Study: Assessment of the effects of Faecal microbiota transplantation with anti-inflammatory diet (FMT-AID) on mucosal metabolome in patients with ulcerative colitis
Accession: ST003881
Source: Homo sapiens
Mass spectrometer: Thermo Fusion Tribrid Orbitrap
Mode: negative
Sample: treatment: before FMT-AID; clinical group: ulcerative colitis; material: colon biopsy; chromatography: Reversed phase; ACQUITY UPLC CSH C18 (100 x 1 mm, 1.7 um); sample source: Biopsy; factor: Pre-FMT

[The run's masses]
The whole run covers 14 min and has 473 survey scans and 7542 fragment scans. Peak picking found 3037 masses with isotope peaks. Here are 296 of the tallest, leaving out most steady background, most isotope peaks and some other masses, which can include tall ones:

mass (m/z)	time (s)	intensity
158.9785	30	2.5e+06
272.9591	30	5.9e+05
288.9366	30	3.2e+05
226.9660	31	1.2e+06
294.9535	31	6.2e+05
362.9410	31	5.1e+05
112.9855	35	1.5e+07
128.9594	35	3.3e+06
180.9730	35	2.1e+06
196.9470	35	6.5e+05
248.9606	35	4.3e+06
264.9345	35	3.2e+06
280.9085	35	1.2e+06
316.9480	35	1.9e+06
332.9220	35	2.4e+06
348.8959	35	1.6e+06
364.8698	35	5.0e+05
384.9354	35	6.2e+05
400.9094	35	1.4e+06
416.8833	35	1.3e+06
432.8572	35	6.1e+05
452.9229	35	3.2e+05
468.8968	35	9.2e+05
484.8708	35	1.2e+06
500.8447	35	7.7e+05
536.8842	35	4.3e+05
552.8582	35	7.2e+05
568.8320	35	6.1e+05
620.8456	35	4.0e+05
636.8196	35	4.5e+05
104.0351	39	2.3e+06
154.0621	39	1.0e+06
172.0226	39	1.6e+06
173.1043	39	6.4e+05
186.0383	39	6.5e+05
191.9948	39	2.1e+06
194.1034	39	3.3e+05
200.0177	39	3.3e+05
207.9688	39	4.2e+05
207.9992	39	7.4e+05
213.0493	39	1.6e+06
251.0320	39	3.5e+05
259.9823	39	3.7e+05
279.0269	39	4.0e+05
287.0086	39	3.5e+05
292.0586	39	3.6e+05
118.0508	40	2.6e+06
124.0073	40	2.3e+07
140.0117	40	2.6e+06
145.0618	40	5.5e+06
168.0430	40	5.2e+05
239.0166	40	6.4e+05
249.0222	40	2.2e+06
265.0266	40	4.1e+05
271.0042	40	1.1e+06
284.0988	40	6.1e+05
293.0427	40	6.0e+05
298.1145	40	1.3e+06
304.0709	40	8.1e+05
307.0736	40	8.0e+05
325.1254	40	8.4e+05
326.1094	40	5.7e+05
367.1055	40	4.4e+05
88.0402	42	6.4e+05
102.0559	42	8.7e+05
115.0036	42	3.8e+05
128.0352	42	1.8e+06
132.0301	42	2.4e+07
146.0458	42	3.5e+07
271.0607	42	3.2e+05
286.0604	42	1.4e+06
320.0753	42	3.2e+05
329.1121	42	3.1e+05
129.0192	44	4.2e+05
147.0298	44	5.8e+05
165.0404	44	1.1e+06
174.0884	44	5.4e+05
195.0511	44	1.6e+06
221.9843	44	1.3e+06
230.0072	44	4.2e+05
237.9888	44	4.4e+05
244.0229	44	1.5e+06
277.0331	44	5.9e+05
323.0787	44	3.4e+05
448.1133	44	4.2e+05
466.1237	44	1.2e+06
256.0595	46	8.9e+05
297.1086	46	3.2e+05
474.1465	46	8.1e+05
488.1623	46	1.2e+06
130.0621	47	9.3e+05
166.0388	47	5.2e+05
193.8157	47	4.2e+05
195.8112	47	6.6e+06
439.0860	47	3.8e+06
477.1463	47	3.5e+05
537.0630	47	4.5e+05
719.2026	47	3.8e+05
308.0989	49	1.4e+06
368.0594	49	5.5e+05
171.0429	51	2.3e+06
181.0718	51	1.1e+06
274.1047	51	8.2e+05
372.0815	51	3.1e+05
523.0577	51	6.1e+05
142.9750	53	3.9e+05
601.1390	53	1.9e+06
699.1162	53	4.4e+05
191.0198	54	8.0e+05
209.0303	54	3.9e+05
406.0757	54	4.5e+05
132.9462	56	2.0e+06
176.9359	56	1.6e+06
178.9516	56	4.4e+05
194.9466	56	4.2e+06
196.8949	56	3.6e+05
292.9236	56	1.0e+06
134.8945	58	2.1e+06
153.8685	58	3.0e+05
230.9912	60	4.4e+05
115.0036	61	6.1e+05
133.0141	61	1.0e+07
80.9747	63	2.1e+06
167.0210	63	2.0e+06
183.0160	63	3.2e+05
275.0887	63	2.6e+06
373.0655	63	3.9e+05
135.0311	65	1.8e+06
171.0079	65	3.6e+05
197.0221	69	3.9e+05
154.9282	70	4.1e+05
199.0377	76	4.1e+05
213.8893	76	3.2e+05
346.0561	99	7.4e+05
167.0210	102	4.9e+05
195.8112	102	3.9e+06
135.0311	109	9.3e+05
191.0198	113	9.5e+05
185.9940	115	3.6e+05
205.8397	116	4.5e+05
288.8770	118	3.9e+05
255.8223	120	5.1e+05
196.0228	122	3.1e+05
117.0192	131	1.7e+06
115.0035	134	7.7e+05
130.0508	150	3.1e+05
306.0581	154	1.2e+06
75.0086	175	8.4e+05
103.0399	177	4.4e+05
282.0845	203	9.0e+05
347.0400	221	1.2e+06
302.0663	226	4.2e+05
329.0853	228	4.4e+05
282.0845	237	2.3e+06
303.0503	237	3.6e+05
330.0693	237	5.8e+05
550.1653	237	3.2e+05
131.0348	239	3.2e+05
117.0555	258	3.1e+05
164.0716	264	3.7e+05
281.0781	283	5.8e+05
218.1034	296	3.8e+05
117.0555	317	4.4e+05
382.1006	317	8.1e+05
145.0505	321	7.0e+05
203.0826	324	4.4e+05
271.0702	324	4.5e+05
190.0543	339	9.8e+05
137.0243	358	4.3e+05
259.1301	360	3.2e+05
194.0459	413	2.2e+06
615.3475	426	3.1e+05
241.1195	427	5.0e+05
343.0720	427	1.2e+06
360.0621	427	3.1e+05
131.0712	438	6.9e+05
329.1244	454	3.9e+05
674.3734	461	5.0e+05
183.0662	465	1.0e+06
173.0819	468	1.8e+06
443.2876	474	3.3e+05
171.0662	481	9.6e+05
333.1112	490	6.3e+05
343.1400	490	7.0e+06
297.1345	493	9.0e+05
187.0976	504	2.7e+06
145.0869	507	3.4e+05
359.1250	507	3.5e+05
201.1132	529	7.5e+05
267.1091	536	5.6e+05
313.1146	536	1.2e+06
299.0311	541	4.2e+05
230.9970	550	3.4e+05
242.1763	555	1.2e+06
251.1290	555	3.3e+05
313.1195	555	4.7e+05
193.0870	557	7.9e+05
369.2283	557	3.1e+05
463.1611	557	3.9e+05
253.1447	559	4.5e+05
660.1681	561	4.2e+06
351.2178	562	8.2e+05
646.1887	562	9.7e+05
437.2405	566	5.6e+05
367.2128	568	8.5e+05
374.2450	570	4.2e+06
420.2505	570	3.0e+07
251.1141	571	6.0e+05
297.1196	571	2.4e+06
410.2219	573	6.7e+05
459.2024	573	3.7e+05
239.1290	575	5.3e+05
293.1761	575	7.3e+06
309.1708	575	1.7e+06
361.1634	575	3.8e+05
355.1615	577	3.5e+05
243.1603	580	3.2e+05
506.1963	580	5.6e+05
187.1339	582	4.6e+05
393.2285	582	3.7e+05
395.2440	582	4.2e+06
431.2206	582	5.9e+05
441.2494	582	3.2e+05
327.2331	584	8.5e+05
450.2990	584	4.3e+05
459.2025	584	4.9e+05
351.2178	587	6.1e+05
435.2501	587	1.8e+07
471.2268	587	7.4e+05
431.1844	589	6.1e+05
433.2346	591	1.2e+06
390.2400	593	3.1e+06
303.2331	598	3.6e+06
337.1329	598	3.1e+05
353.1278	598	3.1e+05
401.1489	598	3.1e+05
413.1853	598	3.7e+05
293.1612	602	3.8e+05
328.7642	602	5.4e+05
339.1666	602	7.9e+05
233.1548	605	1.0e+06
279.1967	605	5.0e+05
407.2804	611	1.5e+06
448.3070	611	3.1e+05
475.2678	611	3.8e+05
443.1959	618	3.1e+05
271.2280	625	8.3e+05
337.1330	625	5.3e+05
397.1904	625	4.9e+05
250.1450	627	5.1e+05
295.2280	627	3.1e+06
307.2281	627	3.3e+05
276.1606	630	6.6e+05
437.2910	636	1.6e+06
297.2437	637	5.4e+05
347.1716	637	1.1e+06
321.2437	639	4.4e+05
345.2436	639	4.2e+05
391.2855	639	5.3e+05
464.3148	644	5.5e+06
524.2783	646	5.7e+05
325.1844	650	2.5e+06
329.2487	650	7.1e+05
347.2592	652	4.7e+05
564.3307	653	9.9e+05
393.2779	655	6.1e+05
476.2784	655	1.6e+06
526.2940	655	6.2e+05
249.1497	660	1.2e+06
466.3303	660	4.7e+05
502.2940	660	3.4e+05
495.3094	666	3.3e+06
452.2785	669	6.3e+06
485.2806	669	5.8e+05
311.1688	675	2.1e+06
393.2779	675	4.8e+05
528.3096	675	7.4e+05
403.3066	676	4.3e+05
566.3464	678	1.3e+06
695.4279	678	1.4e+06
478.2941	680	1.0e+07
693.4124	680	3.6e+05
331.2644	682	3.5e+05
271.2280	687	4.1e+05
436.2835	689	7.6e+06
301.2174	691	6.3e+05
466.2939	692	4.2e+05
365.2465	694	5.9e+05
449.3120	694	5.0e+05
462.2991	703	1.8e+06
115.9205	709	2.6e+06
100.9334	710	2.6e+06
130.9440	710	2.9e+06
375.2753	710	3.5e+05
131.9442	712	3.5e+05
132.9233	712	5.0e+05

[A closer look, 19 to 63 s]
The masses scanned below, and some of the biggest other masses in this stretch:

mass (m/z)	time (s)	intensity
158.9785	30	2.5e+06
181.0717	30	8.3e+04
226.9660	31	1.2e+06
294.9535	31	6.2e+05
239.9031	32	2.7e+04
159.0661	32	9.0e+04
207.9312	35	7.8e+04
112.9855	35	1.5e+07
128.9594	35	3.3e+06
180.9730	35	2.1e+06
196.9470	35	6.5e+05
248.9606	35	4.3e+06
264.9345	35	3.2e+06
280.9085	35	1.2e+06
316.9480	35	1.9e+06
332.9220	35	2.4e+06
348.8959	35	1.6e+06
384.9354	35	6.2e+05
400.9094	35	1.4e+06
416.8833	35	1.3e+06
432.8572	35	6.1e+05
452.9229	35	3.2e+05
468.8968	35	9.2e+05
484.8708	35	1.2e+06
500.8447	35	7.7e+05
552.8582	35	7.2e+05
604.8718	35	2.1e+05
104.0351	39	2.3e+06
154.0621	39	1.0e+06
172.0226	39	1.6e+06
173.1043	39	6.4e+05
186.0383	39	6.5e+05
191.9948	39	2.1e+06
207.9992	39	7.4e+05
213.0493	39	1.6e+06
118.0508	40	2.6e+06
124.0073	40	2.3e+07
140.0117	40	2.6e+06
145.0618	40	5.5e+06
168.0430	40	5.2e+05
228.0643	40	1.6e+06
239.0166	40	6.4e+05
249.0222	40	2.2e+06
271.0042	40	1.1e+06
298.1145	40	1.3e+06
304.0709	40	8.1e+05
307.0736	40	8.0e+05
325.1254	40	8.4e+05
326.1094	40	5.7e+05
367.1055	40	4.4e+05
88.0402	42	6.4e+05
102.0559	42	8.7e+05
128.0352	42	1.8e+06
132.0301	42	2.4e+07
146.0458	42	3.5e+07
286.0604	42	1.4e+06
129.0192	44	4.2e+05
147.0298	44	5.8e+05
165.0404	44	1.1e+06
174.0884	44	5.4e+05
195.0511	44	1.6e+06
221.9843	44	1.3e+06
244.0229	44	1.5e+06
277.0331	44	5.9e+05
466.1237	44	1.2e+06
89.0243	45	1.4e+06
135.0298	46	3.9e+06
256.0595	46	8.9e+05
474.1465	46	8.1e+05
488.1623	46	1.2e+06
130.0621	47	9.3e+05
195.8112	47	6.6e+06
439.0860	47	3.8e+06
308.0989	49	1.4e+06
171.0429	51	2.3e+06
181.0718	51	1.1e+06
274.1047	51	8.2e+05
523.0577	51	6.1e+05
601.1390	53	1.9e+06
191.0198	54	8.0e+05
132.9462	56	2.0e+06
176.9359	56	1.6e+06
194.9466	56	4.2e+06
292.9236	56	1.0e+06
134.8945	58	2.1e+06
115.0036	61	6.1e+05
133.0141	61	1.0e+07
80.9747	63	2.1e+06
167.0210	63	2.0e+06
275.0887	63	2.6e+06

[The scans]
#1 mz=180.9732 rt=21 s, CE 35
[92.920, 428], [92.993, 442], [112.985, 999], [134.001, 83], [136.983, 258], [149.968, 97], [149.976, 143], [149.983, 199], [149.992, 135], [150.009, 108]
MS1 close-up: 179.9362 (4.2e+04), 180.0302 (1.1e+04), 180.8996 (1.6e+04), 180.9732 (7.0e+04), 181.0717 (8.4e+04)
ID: Likely Trifluoroacetic acid, O=C(O)C(F)(F)F (C2HF3O2, [M-H+HCOONa]-). This ion alone may not settle the call. (p = 0.70) The spectrum may be mixed.
Peak formulas, by exact mass:
- 136.983 C2HF3NaO2- (loss of CO2)
- 112.985 C2F3O2- (loss of CHNaO2)

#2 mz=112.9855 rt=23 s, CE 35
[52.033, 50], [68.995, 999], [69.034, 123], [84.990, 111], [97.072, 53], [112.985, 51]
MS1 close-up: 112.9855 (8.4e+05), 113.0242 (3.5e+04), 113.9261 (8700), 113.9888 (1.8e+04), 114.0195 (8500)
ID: Appears at about the same time as scan 1, and together they fit one molecule, C2HF3O2, as [M-H+HCOONa]- there and [M-H]- here. Likely Trifluoroacetic acid, O=C(O)C(F)(F)F (C2HF3O2, [M-H]-). (p = 0.81).
Peak formulas, by exact mass:
- 112.985 precursor
- 84.990 CF3O- (loss of CO)
- 68.995 CF3- (loss of CO2)
Candidates for C2HF3O2 [M-H]-, with the chance of each:
- Trifluoroacetic acid, O=C(O)C(F)(F)F: 81%
- not listed: 19%

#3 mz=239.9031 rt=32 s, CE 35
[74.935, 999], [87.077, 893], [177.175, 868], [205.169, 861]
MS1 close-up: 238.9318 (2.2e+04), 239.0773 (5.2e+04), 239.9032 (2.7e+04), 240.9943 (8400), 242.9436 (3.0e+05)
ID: Likely iron adduct ion: FeC3H4O7S-. This scan alone may not settle the call. (p = 0.70)

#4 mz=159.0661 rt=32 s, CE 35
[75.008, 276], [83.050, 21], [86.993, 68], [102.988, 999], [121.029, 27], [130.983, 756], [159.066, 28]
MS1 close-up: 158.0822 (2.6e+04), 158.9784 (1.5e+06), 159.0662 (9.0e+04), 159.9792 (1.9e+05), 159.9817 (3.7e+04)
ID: Tentative composition C7H11O4-. This scan alone may not settle the call. Much of the strong signal is not assigned to this ion. The spectrum may be mixed.

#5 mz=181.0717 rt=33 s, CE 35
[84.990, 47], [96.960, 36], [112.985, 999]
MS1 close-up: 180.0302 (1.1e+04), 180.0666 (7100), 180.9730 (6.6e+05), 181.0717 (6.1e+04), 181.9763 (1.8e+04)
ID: Tentative composition C6H13O6-. This scan alone may not settle the call. Much of the strong signal is not assigned to this ion. The spectrum may be mixed.

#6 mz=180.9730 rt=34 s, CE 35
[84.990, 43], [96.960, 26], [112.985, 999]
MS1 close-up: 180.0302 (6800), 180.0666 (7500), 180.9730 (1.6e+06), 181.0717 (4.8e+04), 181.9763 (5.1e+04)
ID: [M-H+HCOONa]- of C2HF3O2; best candidate, uncertain: Trifluoroacetic acid, O=C(O)C(F)(F)F. This ion alone may not settle the call. (p = 0.70).
Peak formulas, by exact mass:
- 112.985 C2F3O2- (loss of CHNaO2)
- 84.990 CF3O- (loss of C2HNaO3)

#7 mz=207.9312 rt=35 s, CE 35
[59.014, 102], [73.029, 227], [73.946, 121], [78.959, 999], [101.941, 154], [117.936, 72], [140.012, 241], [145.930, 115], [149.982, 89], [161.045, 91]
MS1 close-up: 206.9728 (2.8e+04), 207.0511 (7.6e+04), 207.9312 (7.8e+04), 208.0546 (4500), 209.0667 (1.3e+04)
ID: Reads as inorganic or metal-containing ion. This scan alone may not settle the call. (p = 0.78)

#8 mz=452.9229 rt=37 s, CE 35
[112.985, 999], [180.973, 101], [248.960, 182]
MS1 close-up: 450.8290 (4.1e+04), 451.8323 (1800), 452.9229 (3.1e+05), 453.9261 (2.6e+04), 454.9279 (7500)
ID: Reads as inorganic or metal-containing ion. (p = 0.80)

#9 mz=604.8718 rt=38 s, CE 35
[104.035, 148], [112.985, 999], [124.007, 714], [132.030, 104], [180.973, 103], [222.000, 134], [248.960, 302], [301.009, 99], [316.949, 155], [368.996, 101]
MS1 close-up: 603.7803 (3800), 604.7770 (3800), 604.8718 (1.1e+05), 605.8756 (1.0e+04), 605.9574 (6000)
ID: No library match. Formula: undetermined.

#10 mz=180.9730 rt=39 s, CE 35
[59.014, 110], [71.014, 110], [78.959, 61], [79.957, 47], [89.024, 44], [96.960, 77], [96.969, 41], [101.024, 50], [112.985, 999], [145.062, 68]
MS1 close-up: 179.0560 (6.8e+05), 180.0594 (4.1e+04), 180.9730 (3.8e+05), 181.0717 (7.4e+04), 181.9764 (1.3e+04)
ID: Likely Trifluoroacetic acid, O=C(O)C(F)(F)F (C2HF3O2, [M-H+HCOONa]-). (p = 0.77). Class: Carboxylic acids and derivatives. This ion alone may not settle the call.
Peak formulas, by exact mass:
- 112.985 C2F3O2- (loss of CHNaO2)

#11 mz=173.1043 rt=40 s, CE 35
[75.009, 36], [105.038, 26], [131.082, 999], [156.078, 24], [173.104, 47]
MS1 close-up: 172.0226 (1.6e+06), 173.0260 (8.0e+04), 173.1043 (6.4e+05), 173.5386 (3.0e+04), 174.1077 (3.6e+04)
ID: [M-H]- of C6H14N4O2: Arginine, NC(N)=NCCCC(N)C(=O)O. (p = 0.92).
Peak formulas, by exact mass:
- 173.104 precursor
- 131.082 C5H11N2O2- (loss of CH2N2)
Candidates for C6H14N4O2 [M-H]-, with the chance of each:
- Arginine, NC(N)=NCCCC(N)C(=O)O: 92%
- not listed: 8%

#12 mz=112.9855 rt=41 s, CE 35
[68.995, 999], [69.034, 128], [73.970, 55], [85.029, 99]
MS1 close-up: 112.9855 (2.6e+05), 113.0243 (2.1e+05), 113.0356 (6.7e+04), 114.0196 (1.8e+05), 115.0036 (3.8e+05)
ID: This mass peaks at the same time as that of scan 1, and together they fit one molecule, C2HF3O2, as [M-H+HCOONa]- there and [M-H]- here. That would make the ion C2F3O2-.
Peak formulas, by exact mass:
- 68.995 CF3- (loss of CO2)
Candidates for C2HF3O2 [M-H]-, with the chance of each:
- Trifluoroacetic acid, O=C(O)C(F)(F)F: 54%
- not listed: 46%

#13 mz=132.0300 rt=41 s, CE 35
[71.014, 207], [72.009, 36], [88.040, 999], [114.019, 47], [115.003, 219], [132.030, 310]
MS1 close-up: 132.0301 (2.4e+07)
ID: Composition C4H6NO4-; not identified further. (p = 1.00). Class: Carboxylic acids and derivatives.
Peak formulas, by exact mass:
- 132.030 precursor
- 115.003 C4H3O4- (loss of NH3)
- 114.019 C4H4NO3- (loss of H2O)
- 88.040 C3H6NO2- (loss of CO2)
- 71.014 C3H3O2- (loss of CH3NO2)

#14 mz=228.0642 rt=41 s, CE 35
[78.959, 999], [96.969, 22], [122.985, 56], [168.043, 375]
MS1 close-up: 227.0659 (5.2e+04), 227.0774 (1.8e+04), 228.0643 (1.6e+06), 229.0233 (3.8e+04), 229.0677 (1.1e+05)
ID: Composition C6H15NO6P-; not identified further. (p = 1.00).
Peak formulas, by exact mass:
- 168.043 C4H11NO4P- (loss of C2H4O2)
- 122.985 C2H4O4P- (loss of C4H11NO2)
- 78.959 O3P- (loss of C6H15NO3)

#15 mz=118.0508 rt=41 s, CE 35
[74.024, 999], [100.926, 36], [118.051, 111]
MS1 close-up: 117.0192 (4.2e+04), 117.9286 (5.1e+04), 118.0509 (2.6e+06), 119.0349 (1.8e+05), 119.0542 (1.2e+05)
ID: [M-H]- of C4H9NO3: threonine, CC(O)C(N)C(=O)O. (p = 0.90). Class: Carboxylic acids and derivatives.
Peak formulas, by exact mass:
- 118.051 precursor
- 74.024 C2H4NO2- glycinate
Candidates for C4H9NO3 [M-H]-, with the chance of each:
- threonine, CC(O)C(N)C(=O)O: 90%
- not listed: 10%

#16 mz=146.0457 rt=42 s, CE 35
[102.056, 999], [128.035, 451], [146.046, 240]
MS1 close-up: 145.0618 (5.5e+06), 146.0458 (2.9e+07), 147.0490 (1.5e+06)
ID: Composition C5H8NO4-; not identified further. (p = 1.00).
Peak formulas, by exact mass:
- 146.046 precursor
- 128.035 C5H6NO3- (loss of H2O)
- 102.056 C4H8NO2- (loss of CO2)

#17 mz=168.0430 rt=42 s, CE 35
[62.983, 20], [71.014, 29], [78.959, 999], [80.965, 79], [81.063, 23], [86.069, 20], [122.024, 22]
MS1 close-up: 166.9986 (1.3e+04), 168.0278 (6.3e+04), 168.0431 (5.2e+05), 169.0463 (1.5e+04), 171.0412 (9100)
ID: Ion C4H11NO4P-, likely [M-H]- of C4H12NO4P; structure open. (p = 0.93).
Peak formulas, by exact mass:
- 78.959 O3P- (loss of C4H11NO)
Candidates for C4H12NO4P [M-H]-, with the chance of each:
- Demanyl phosphate, CN(C)CCOP(=O)(O)O: 16%
- not listed: 84%

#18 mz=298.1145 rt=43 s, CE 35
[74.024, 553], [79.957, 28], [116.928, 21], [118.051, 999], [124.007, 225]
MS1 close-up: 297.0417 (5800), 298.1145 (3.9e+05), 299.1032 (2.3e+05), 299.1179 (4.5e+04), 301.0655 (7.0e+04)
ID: Composition C10H20NO9-; not identified further. (p = 0.99).
Peak formulas, by exact mass:
- 118.051 C4H8NO3- (loss of C6H12O6)
- 74.024 C2H4NO2-

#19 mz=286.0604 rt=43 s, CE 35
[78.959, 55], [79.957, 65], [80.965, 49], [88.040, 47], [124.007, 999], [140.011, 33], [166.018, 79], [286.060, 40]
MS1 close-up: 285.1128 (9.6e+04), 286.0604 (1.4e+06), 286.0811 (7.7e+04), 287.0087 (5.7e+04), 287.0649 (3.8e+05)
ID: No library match. Formula: undetermined. Losses from the precursor: C6H10O5 to 124.007.

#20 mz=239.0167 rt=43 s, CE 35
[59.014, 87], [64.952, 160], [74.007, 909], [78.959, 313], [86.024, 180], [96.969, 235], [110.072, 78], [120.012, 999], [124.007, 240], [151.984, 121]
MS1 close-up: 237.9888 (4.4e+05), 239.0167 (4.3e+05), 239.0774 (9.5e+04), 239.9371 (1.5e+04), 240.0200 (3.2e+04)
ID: [M-H]- of C6H12N2O4S2: Cystine, NC(CSSCC(N)C(=O)O)C(=O)O. (p = 0.92). Class: Carboxylic acids and derivatives.
Peak formulas, by exact mass:
- 151.984 C3H6NO2S2- (loss of C3H5NO2)
- 124.007 C2H6NO3S- (loss of C4H5NOS)
- 120.012 C3H6NO2S- (loss of C3H5NO2S)
- 86.024 C3H4NO2- (loss of C3H7NO2S2)
- 74.007 C2H4NS- (loss of C4H7NO4S)
- 64.952 HS2- (loss of C6H10N2O4)
- 59.014 C2H3O2- acetate or sugar cross-ring ion
Candidates for C6H12N2O4S2 [M-H]-, with the chance of each:
- Cystine, NC(CSSCC(N)C(=O)O)C(=O)O: 92%
- not listed: 8%

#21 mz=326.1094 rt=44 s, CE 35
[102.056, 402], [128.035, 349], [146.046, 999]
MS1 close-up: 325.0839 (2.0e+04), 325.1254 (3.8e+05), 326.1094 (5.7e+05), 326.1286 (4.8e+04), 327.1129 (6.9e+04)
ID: Tentative composition C11H20NO10-. (p = 0.68).
Peak formulas, by exact mass:
- 146.046 C5H8NO4- (loss of C6H12O6)
- 128.035 C5H6NO3- (loss of C6H14O7)
- 102.056 C4H8NO2-
Candidates for C11H21NO10 [M-H]-, with the chance of each:
- NC(CCC(=O)OC(O)C(O)C(O)C(O)C(O)CO)C(=O)O: 11%
- NC(CCC(=O)O)C(=O)OC(O)C(O)C(O)C(O)C(O)CO (in silico): 5%
- not listed: 84%

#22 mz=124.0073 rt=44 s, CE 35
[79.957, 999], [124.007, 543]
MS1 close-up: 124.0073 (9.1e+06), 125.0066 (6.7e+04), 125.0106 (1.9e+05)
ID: [M-H]- of C2H7NO3S: Taurine, NCCS(=O)(=O)O. (p = 0.97). Class: Organic sulfonic acids and derivatives.
Candidates for C2H7NO3S [M-H]-, with the chance of each:
- Taurine, NCCS(=O)(=O)O: 97%
- not listed: 3%

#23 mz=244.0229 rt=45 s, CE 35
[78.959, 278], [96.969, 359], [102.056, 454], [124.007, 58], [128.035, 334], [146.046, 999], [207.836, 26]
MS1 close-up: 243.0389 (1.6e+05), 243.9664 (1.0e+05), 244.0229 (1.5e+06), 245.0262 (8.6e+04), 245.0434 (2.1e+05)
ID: Tentative composition C5H11NO8P-. (p = 0.72).
Peak formulas, by exact mass:
- 146.046 C5H8NO4- (loss of H3PO4)
- 128.035 C5H6NO3-
- 102.056 C4H8NO2- (loss of CH3O6P)
- 96.969 H2O4P- (loss of C5H9NO4)
- 78.959 O3P- (loss of C5H11NO5)

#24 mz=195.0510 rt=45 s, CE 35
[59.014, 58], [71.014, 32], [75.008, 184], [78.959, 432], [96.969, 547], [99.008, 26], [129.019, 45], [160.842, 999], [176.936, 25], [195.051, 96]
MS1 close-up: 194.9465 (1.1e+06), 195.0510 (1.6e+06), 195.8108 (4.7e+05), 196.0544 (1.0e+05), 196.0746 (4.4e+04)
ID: Composition C6H11O7-; not identified further. This scan alone may not settle the call. Much of the strong signal is not assigned to this ion.

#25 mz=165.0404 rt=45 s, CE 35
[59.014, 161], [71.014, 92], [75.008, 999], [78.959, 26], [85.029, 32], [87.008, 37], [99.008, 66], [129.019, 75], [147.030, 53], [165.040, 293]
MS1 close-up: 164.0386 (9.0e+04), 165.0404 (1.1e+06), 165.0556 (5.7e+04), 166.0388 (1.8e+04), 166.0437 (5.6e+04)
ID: Composition C5H9O6-; not identified further. (p = 1.00).
Peak formulas, by exact mass:
- 165.040 precursor
- 147.030 C5H7O5- (loss of H2O)
- 129.019 C5H5O4- (loss of 2 H2O)
- 99.008 C4H3O3-
- 75.008 C2H3O3- (loss of C3H6O3)
- 71.014 C3H3O2- (loss of C2H6O4)
- 59.014 C2H3O2- (loss of C3H6O4)

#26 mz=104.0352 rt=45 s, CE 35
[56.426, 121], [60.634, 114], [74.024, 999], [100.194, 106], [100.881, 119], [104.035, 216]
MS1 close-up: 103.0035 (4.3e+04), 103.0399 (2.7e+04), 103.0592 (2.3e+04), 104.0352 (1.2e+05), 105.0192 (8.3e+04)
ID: Likely SERINE, NC(CO)C(=O)O (C3H7NO3, [M-H]-). This scan alone may not settle the call. (p = 0.85).
Peak formulas, by exact mass:
- 104.035 precursor
- 74.024 C2H4NO2- glycinate
Candidates for C3H7NO3 [M-H]-, with the chance of each:
- SERINE, NC(CO)C(=O)O: 85%
- not listed: 15%

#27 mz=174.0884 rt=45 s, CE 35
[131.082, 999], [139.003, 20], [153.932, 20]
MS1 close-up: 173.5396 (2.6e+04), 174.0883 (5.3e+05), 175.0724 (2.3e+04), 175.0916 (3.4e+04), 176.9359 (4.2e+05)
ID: Ion C6H12N3O3-, likely [M-H]- of C6H13N3O3; structure open. (p = 0.99). Class: Carboxylic acids and derivatives.
Peak formulas, by exact mass:
- 131.082 C5H11N2O2- (loss of HNCO)
Candidates for C6H13N3O3 [M-H]-, with the chance of each:
- Citrulline, NC(=O)NCCCC(N)C(=O)O: 33%
- not listed: 67%

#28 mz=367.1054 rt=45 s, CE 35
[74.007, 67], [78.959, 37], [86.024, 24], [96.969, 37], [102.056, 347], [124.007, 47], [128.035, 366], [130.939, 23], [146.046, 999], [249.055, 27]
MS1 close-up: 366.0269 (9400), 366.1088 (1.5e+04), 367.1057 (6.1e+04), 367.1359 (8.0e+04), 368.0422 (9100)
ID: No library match. Formula: undetermined. The spectrum may be mixed.

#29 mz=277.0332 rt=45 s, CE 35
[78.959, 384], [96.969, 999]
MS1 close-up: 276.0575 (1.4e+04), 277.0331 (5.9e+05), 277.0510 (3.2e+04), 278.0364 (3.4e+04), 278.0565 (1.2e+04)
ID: Composition C6H14O10P-; not identified further. (p = 0.98).
Peak formulas, by exact mass:
- 96.969 H2O4P- (loss of C6H12O6)
- 78.959 O3P- (loss of C6H14O7)

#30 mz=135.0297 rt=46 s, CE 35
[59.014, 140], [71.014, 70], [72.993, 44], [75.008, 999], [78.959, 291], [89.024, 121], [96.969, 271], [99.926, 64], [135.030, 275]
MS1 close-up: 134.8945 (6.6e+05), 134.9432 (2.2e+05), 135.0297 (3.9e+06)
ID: Tentative composition C4H7O5-. (p = 0.55).
Peak formulas, by exact mass:
- 135.030 precursor
- 89.024 C3H5O3- (loss of CH2O2)
- 75.008 C2H3O3- (loss of C2H4O2)
- 72.993 C2HO3- (loss of C2H6O2)
- 71.014 C3H3O2- (loss of CH2O2 + H2O)
- 59.014 C2H3O2- (loss of C2H4O3)

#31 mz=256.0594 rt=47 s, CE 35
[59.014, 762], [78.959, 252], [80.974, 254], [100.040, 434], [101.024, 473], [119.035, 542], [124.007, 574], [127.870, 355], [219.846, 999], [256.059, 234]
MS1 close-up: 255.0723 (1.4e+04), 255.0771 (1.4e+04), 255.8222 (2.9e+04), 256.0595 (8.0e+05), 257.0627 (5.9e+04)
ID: Ion C8H15ClNO6-, likely [M+Cl]- of C8H15NO6; structure open. (p = 0.93).
Peak formulas, by exact mass:
- 256.059 precursor
- 119.035 C4H7O4- (loss of C4H8ClNO2)
- 101.024 C4H5O3- (loss of C4H10ClNO3)
- 100.040 C4H6NO2- (loss of C4H9ClO4)
- 80.974 CH2ClO2- (loss of C7H13NO4)
- 78.959 CClO2- (loss of C7H15NO4)
- 59.014 C2H3O2- (loss of C6H12ClNO4)
Candidates for C8H15NO6 [M+Cl]-, with the chance of each:
- N-acetylglucosamine, CC(=O)NC1C(O)OC(CO)C(O)C1O: 14%
- N-Acetyl-D-Mannosamine, CC(=O)NC(C=O)C(O)C(O)C(O)CO: 8%
- CN(C=O)C1C(O)OC(CO)C(O)C1O: 5%
- not listed: 73%

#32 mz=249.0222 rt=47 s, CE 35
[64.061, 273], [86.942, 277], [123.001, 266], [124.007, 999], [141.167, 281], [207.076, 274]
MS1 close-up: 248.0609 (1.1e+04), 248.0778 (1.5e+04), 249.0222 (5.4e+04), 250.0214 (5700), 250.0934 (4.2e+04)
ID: Appears at about the same time as scan 22, and together they fit one molecule, C2H7NO3S, as [M-H]- there and [2M-H]- here. That would make the ion C4H13N2O6S2-.

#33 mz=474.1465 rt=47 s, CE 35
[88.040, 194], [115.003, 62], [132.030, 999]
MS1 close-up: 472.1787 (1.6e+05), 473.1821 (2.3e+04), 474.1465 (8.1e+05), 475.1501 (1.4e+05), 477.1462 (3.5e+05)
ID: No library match. Formula: undetermined.

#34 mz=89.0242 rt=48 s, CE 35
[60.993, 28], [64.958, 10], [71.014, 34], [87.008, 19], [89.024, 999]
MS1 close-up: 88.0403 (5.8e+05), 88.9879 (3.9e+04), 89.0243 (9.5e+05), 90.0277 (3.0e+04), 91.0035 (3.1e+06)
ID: Composition C3H5O3-; not identified further. Possibly formed in the source. (p = 0.99).
Peak formulas, by exact mass:
- 89.024 precursor
- 71.014 C3H3O2- (loss of H2O)
- 60.993 CHO3- (loss of C2H4)

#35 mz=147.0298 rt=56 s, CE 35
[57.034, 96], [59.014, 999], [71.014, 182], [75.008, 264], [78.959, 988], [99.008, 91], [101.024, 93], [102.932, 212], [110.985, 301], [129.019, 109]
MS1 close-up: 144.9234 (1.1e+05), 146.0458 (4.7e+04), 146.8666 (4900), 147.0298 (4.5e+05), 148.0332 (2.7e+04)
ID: Composition C5H7O5-; not identified further. (p = 1.00).
Peak formulas, by exact mass:
- 129.019 C5H5O4- (loss of H2O)
- 101.024 C4H5O3- (loss of CH2O2)
- 99.008 C4H3O3- (loss of CH4O2)
- 75.008 C2H3O3- (loss of C3H4O2)
- 71.014 C3H3O2- (loss of C2H4O3)
- 59.014 C2H3O2- (loss of C3H4O3)
- 57.034 C3H5O- (loss of C2H2O4)

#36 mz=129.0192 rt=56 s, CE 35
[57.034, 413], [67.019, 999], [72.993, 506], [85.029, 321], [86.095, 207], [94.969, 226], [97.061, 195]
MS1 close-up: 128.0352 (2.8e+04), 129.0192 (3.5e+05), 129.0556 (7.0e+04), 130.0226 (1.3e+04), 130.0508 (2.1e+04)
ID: Elutes with scan 35, whose fragments include this mass, so it may be a piece broken off in the ion source. Going by this scan only: Composition C5H5O4-; not identified further. (p = 1.00).
Peak formulas, by exact mass:
- 85.029 C4H5O2- (loss of CO2)
- 72.993 C2HO3- (loss of C3H4O)
- 67.019 C4H3O- (loss of CH2O3)
- 57.034 C3H5O- (loss of C2O3)

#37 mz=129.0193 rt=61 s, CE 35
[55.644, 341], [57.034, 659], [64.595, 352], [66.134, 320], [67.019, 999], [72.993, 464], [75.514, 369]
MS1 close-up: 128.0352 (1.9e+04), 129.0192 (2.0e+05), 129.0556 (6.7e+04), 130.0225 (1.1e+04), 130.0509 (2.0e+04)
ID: Elutes with scan 35, whose fragments include this mass, so it may be a piece formed before the scan. Going by this scan only: Ion C5H5O4-, likely [M-H]- of C5H6O4; structure open. (p = 0.95).
Peak formulas, by exact mass:
- 72.993 C2HO3- (loss of C3H4O)
- 67.019 C4H3O- (loss of CH2O3)
- 57.034 C3H5O- (loss of C2O3)
Candidates for C5H6O4 [M-H]-, with the chance of each:
- 2,3-dihydroxypent-4-ynoic acid, C#CC(O)C(O)C(=O)O: 22%
- 2,5-dihydroxypent-3-ynoic acid, O=C(O)C(O)C#CCO: 11%
- not listed: 67%

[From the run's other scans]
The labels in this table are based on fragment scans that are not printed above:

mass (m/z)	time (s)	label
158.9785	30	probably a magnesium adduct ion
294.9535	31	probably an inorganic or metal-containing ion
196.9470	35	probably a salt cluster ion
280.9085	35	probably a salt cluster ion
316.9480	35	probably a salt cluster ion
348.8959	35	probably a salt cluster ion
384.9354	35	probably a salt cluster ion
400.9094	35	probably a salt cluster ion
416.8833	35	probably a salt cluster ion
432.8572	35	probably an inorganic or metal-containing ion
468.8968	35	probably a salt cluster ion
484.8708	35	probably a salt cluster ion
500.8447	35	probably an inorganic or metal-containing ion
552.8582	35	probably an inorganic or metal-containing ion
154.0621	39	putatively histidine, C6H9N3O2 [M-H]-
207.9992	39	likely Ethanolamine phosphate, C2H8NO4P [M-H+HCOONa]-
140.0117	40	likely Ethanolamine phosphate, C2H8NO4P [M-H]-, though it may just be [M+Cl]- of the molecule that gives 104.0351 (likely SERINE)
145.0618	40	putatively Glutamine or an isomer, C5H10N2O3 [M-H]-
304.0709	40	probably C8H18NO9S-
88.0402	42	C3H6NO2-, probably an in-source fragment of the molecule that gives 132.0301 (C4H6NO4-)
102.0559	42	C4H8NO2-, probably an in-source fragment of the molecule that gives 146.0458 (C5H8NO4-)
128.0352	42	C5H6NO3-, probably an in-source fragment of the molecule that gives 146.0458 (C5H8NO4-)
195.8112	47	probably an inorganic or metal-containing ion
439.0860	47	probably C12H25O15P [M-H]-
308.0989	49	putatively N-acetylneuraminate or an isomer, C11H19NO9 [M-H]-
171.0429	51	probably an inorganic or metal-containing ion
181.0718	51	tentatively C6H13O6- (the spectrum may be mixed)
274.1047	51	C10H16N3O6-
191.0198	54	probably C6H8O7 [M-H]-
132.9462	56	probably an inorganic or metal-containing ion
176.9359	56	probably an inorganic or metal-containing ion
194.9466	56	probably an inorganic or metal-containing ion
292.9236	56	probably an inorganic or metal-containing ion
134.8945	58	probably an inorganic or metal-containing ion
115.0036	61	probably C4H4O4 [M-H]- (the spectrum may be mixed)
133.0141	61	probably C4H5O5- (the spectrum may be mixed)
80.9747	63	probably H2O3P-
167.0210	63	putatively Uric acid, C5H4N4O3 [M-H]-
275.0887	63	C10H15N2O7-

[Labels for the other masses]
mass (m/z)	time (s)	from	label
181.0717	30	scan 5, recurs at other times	tentatively C6H13O6- (the spectrum may be mixed) (perhaps background, or a peak's tail)
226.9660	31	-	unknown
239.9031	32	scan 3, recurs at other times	probably an iron adduct ion (perhaps background, or a peak's tail)
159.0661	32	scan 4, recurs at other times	tentatively C7H11O4- (the spectrum may be mixed) (perhaps background, or a peak's tail)
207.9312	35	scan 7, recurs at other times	probably an inorganic or metal-containing ion (perhaps background, or a peak's tail)
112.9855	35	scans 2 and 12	likely Trifluoroacetic acid, C2HF3O2 [M-H]-, usually a lab contaminant
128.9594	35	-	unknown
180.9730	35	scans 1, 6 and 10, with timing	probably [M-H+HCOONa]- of the molecule that gives 112.9855 (likely Trifluoroacetic acid), usually a lab contaminant
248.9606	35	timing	probably [2M+Na-2H]- of the molecule that gives 112.9855 (likely Trifluoroacetic acid), usually a lab contaminant
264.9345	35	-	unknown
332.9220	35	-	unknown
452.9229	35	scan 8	probably an inorganic or metal-containing ion
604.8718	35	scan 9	unknown
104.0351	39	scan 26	likely SERINE, C3H7NO3 [M-H]-
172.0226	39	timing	probably [M-H+HCOONa]- of the molecule that gives 104.0351 (likely SERINE)
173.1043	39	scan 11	Arginine, C6H14N4O2 [M-H]-
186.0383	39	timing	probably [M-H+HCOONa]- of the molecule that gives 118.0508 (threonine)
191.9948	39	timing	probably [M-H+HCOONa]- of the molecule that gives 124.0073 (Taurine)
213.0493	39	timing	probably [M-H+HCOONa]- of the molecule that gives 145.0618 (putatively Glutamine or an isomer)
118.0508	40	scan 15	threonine, C4H9NO3 [M-H]-
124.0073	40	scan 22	Taurine, C2H7NO3S [M-H]-
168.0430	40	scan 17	probably C4H12NO4P [M-H]-
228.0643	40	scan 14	C6H15NO6P-
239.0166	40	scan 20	Cystine, C6H12N2O4S2 [M-H]-
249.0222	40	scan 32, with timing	probably [2M-H]- of the molecule that gives 124.0073 (Taurine)
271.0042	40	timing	probably [2M+Na-2H]- of the molecule that gives 124.0073 (Taurine)
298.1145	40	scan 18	C10H20NO9-
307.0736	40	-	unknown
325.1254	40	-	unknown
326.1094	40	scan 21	tentatively C11H20NO10-
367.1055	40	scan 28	unknown
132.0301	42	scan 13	C4H6NO4-
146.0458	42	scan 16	C5H8NO4-
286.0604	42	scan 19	unknown
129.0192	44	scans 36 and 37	probably C5H6O4 [M-H]-
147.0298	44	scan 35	C5H7O5-
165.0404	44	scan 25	C5H9O6-
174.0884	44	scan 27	probably C6H13N3O3 [M-H]-
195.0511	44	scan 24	probably C6H11O7- (the spectrum may be mixed)
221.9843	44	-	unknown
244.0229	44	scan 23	tentatively C5H11NO8P-
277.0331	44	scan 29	C6H14O10P-
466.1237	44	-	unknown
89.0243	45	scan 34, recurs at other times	C3H5O3- (perhaps background, or a peak's tail)
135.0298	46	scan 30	tentatively C4H7O5-
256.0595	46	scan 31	probably C8H15NO6 [M+Cl]-
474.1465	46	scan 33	unknown
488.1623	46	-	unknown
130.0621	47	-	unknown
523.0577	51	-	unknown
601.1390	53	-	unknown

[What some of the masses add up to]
- At 35 s, 3 masses probably come from one molecule, likely Trifluoroacetic acid (C2HF3O2), usually a lab contaminant: 112.9855 [M-H]-, 180.9730 [M-H+HCOONa]- and 248.9606 [2M+Na-2H]-.
- At 39 s, 2 masses probably come from one molecule, likely SERINE (C3H7NO3): 104.0351 [M-H]- and 172.0226 [M-H+HCOONa]-.
- At 40 s, 4 masses probably come from one molecule, Taurine (C2H7NO3S): 124.0073 [M-H]-, 191.9948 [M-H+HCOONa]-, 249.0222 [2M-H]- and 271.0042 [2M+Na-2H]-.
- At 40 s, 2 masses probably come from one molecule, threonine (C4H9NO3): 118.0508 [M-H]- and 186.0383 [M-H+HCOONa]-.
- At 40 s, 2 masses probably come from one molecule, putatively Glutamine or an isomer (C5H10N2O3): 145.0618 [M-H]- and 213.0493 [M-H+HCOONa]-.